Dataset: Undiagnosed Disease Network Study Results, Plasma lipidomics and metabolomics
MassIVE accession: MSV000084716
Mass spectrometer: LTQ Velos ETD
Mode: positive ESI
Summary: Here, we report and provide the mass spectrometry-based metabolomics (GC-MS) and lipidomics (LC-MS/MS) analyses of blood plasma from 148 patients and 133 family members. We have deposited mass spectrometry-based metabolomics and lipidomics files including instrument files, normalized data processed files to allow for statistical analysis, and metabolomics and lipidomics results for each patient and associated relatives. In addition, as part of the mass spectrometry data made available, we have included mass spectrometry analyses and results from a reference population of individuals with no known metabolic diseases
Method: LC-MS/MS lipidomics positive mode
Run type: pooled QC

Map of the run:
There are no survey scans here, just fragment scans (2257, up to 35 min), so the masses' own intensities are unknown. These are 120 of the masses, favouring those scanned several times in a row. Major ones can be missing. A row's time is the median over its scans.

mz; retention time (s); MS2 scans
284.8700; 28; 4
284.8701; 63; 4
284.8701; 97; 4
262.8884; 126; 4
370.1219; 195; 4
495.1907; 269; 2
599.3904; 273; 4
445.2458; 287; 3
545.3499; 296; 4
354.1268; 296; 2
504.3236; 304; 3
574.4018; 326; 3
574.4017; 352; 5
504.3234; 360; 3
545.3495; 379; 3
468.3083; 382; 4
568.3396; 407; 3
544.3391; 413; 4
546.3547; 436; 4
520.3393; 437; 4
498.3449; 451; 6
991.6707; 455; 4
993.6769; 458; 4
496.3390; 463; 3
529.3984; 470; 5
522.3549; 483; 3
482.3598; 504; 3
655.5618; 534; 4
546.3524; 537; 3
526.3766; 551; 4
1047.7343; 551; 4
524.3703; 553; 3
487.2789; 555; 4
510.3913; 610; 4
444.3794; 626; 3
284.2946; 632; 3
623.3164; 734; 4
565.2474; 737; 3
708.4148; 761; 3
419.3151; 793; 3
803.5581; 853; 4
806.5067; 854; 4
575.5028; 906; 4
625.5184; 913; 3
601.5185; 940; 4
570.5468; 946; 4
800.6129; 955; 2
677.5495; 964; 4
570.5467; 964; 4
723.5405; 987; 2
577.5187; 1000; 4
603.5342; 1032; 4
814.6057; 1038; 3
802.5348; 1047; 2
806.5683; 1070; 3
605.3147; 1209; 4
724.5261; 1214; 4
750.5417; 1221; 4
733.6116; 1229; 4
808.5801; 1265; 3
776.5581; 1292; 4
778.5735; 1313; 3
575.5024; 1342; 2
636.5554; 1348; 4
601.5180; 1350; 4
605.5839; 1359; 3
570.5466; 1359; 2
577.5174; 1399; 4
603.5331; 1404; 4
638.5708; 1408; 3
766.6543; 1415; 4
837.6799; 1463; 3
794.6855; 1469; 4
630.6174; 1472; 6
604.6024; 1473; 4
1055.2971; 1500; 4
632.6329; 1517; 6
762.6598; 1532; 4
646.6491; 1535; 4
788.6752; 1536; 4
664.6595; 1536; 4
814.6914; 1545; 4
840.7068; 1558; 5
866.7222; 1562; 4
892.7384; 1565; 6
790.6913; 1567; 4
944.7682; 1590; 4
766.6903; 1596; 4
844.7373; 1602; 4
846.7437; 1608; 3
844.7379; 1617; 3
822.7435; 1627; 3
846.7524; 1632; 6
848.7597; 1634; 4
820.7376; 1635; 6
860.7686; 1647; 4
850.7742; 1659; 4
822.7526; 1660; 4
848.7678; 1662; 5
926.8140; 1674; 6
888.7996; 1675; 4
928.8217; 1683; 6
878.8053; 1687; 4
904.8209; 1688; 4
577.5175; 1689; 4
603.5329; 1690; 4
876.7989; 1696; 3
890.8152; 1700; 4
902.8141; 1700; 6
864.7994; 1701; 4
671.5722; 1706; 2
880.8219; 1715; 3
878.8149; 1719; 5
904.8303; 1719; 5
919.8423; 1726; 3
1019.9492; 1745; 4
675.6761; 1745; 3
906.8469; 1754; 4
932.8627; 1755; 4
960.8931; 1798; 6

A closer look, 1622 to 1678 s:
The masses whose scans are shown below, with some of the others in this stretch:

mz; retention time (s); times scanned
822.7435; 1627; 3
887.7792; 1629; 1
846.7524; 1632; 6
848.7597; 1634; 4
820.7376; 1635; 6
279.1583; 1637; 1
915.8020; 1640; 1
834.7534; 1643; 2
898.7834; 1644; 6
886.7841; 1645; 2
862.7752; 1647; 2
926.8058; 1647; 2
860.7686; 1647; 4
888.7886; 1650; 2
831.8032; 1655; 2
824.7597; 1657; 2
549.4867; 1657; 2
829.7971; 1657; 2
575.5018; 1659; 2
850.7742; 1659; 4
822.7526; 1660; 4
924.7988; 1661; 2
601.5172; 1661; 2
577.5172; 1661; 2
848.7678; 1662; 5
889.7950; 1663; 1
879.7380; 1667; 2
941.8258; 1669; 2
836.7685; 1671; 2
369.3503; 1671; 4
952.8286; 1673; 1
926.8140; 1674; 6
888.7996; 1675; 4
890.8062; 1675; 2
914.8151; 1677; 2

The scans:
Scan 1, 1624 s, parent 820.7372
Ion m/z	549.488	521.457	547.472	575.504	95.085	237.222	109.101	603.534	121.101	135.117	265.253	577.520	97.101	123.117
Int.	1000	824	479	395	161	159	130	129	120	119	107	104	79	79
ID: Level 3: TG 48:2 | C51H94O6 | [M+NH4]+.
Annotated peaks: 95.085 C7H11+; 97.101 C7H13+; 109.101 C8H13+; 121.101 C9H13+; 123.117 C9H15+; 135.117 C10H15+; 237.222 C16H29O+; 265.253 C18H33O+; 521.457 C33H61O4+; 547.472 C35H63O4+; 549.488 C35H65O4+; 575.504 C37H67O4+; 577.520 C37H69O4+; 603.534 C39H71O4+

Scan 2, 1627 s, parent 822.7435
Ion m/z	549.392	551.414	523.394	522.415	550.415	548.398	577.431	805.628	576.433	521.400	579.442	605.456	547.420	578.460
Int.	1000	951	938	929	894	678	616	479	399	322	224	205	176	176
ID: Tentative composition C51H98NO6+. The selected precursor is its M+2 isotope peak.

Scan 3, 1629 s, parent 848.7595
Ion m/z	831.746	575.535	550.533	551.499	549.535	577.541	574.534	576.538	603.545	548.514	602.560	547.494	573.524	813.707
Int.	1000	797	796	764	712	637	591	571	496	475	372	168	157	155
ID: Tentative composition C53H100NO6+. The selected precursor is its M+2 isotope peak.

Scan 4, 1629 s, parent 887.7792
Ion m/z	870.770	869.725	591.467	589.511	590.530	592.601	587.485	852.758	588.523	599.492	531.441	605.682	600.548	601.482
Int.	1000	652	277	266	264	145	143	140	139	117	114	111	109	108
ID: Tentative composition C55H103N2O6+. This ion alone may not settle the call.

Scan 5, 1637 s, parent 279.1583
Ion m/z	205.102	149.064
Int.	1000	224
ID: Tentative composition C16H23O4+. A better scan would help confirm this.

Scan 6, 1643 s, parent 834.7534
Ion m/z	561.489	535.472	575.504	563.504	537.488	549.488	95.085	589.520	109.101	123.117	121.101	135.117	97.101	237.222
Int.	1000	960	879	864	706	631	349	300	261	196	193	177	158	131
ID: Level 3: TG 49:2 | C52H96O6 | [M+NH4]+.
Annotated peaks: 95.085 C7H11+; 97.101 C7H13+; 109.101 C8H13+; 121.101 C9H13+; 123.117 C9H15+; 135.117 C10H15+; 237.222 C16H29O+; 535.472 C34H63O4+; 537.488 C34H65O4+; 549.488 C35H65O4+; 561.489 C36H65O4+; 563.504 C36H67O4+; 575.504 C37H67O4+; 589.520 C38H69O4+

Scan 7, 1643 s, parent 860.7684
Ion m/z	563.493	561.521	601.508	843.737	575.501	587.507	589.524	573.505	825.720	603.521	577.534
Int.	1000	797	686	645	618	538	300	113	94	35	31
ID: Composition C54H102NO6+; not identified further. A better scan would help confirm this.

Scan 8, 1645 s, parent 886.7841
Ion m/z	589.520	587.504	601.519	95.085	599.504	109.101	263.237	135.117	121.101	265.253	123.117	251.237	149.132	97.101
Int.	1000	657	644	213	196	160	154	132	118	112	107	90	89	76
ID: [M+NH4]+ of TG 53:4, C56H100O6 (rule-based lipid annotation). Only the total of carbons and double bonds is known.
Annotated peaks: 95.085 C7H11+; 97.101 C7H13+; 109.101 C8H13+; 121.101 C9H13+; 123.117 C9H15+; 135.117 C10H15+; 149.132 C11H17+; 251.237 C17H31O+; 263.237 C18H31O+; 265.253 C18H33O+; 587.504 C38H67O4+; 589.520 C38H69O4+; 599.504 C39H67O4+; 601.519 C39H69O4+

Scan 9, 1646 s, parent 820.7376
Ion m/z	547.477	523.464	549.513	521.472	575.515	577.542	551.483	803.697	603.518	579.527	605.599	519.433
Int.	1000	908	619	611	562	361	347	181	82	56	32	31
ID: Composition C51H98NO6+; not identified further.

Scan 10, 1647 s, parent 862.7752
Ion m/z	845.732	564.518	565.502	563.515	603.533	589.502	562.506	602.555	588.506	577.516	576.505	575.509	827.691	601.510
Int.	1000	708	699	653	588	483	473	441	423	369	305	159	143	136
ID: Composition C54H102NO6+; not identified further. The selected precursor is its M+2 isotope peak.

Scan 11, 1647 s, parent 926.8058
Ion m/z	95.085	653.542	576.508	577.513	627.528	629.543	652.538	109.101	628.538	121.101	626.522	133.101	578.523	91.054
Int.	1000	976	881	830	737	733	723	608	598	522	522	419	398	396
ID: Composition C59H106NO6+; not identified further. The selected precursor is its M+2 isotope peak.

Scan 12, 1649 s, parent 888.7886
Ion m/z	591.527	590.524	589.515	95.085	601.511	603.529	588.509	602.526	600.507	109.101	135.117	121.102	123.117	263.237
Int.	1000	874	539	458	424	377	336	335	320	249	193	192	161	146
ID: Composition C56H104NO6+; not identified further. The selected precursor is its M+2 isotope peak.

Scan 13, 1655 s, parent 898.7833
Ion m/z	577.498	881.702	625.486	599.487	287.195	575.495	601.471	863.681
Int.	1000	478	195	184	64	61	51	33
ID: Tentative composition C57H104NO6+. Much of the strong signal is not assigned to this ion.

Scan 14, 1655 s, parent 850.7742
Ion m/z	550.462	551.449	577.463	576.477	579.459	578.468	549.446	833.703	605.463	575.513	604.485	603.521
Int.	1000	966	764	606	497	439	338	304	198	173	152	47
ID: Tentative composition C53H102NO6+. The selected precursor is its M+2 isotope peak.

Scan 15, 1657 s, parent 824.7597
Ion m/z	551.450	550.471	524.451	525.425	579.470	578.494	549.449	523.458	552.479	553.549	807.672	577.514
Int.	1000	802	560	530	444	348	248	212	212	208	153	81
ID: Tentative composition C51H100NO6+. The selected precursor is its M+2 isotope peak.

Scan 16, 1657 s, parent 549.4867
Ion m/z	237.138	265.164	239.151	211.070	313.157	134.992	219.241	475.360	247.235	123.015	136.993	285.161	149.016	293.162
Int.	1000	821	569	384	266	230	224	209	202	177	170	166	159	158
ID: Composition C35H65O4+; not identified further. A better scan would help confirm this. Much of the strong signal is not assigned to this ion.

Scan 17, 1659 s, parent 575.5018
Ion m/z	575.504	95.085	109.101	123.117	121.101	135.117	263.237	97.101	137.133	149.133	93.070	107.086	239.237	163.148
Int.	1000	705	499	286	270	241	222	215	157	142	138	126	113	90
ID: Composition C37H67O4+; not identified further. (p = 0.99). Likely class: Glycerolipids.
Annotated peaks: 93.070 C7H9+; 95.085 C7H11+; 97.101 C7H13+; 107.086 C8H11+; 109.101 C8H13+; 121.101 C9H13+; 123.117 C9H15+; 135.117 C10H15+; 137.133 C10H17+; 149.133 C11H17+; 163.148 C12H19+; 239.237 C16H31O+; 263.237 C18H31O+; 575.504 C37H67O4+ precursor

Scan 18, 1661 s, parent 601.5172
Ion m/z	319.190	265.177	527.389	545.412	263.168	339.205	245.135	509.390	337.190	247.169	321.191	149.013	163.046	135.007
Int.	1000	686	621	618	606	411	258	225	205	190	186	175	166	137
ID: Tentative composition C39H69O4+. A better scan would help confirm this. Much of the strong signal is not assigned to this ion.

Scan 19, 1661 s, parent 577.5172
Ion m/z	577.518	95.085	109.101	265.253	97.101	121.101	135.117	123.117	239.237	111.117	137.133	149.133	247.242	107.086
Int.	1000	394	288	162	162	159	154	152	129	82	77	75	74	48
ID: Composition C37H69O4+; not identified further. (p = 1.00). Likely class: Glycerolipids.
Annotated peaks: 95.085 C7H11+; 97.101 C7H13+; 107.086 C8H11+; 109.101 C8H13+; 111.117 C8H15+; 121.101 C9H13+; 123.117 C9H15+; 135.117 C10H15+; 137.133 C10H17+; 149.133 C11H17+; 239.237 C16H31O+; 247.242 C18H31+; 265.253 C18H33O+; 577.518 C37H69O4+ precursor

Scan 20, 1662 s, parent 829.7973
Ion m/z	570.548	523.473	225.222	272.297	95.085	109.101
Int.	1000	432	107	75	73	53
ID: Small ions: 109.101 C8H13+, 95.085 C7H11+.

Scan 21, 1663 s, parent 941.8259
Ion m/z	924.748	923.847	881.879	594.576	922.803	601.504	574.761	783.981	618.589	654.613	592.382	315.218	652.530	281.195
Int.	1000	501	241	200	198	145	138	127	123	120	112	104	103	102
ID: Tentative composition C59H109N2O6+. This ion alone may not settle the call.

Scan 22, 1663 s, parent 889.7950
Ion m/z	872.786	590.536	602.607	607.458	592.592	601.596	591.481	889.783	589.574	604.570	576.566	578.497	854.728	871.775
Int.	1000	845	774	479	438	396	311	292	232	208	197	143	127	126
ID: Tentative composition C55H105N2O6+. This ion alone may not settle the call.

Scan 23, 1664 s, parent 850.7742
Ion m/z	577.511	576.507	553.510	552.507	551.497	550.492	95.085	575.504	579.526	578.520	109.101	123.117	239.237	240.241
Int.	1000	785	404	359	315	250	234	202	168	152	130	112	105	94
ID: Composition C53H102NO6+; not identified further. The selected precursor is its M+2 isotope peak.

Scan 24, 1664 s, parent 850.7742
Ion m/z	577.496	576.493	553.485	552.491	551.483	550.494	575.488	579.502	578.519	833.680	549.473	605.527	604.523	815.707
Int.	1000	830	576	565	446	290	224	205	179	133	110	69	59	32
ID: Tentative composition C53H102NO6+. The selected precursor is its M+2 isotope peak.

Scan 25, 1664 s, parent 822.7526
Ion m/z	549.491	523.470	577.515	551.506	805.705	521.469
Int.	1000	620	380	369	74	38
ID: Level 3: TG 48:1 | C51H96O6 | [M+NH4]+.
Annotated peaks: 551.506 C35H67O4+

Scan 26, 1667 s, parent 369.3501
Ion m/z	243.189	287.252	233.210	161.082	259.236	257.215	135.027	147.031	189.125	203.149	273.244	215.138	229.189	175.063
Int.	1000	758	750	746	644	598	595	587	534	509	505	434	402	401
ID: Composition C27H45+; not identified further. A better scan would help confirm this. Much of the strong signal is not assigned to this ion.

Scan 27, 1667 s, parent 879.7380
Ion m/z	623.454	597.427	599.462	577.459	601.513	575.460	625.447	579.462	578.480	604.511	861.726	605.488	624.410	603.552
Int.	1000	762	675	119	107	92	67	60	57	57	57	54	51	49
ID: Composition C55H100NaO6+; not identified further. A better scan would help confirm this.

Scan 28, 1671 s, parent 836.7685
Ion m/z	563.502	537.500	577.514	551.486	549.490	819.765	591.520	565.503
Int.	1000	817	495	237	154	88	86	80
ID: C52H102NO6+; most likely C52H98O6 as [M+NH4]+. No structure assigned.

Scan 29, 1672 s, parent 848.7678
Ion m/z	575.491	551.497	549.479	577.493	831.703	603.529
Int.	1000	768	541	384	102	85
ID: Tentative composition C53H102NO6+. A better scan would help confirm this.

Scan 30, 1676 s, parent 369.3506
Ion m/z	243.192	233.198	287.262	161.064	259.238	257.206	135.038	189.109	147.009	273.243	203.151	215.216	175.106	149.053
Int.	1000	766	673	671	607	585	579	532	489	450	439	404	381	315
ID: Tentative composition C27H45+. A better scan would help confirm this. Much of the strong signal is not assigned to this ion.

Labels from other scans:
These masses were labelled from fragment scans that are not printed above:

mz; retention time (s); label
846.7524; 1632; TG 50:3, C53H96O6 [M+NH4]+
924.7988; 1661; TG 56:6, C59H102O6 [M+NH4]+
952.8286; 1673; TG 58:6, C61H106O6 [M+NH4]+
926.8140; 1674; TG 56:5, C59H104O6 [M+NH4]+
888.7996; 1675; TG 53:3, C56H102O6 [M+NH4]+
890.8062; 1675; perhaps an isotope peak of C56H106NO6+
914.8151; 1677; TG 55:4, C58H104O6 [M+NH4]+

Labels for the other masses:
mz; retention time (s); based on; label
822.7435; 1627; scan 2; perhaps an isotope peak of C51H98NO6+
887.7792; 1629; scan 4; tentatively C55H103N2O6+
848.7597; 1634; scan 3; perhaps an isotope peak of C53H100NO6+
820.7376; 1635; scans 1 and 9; TG 48:2, C51H94O6 [M+NH4]+
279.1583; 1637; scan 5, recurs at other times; tentatively C16H23O4+ (perhaps background, or a peak's tail)
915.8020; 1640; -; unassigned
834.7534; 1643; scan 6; TG 49:2, C52H96O6 [M+NH4]+
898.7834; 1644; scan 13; tentatively C57H104NO6+ (the spectrum may be mixed)
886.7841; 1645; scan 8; TG 53:4, C56H100O6 [M+NH4]+
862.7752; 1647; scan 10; perhaps an isotope peak of C54H102NO6+
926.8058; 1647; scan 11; perhaps an isotope peak of C59H106NO6+
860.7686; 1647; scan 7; probably C54H102NO6+
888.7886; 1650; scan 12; perhaps an isotope peak of C56H104NO6+
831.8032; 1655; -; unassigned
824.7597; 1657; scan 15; perhaps an isotope peak of C51H100NO6+
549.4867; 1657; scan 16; probably C35H65O4+ (the spectrum may be mixed)
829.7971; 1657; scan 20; unassigned
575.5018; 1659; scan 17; C37H67O4+
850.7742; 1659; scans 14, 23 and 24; perhaps an isotope peak of C53H102NO6+
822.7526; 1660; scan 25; TG 48:1, C51H96O6 [M+NH4]+
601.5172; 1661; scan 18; tentatively C39H69O4+ (the spectrum may be mixed)
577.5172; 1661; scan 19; C37H69O4+
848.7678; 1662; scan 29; tentatively C53H102NO6+
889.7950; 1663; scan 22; tentatively C55H105N2O6+
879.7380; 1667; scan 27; probably C55H100NaO6+
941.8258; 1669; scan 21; tentatively C59H109N2O6+
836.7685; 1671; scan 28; probably C52H98O6 [M+NH4]+
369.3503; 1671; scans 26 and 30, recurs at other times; probably C27H45+ (the spectrum may be mixed) (perhaps background, or a peak's tail)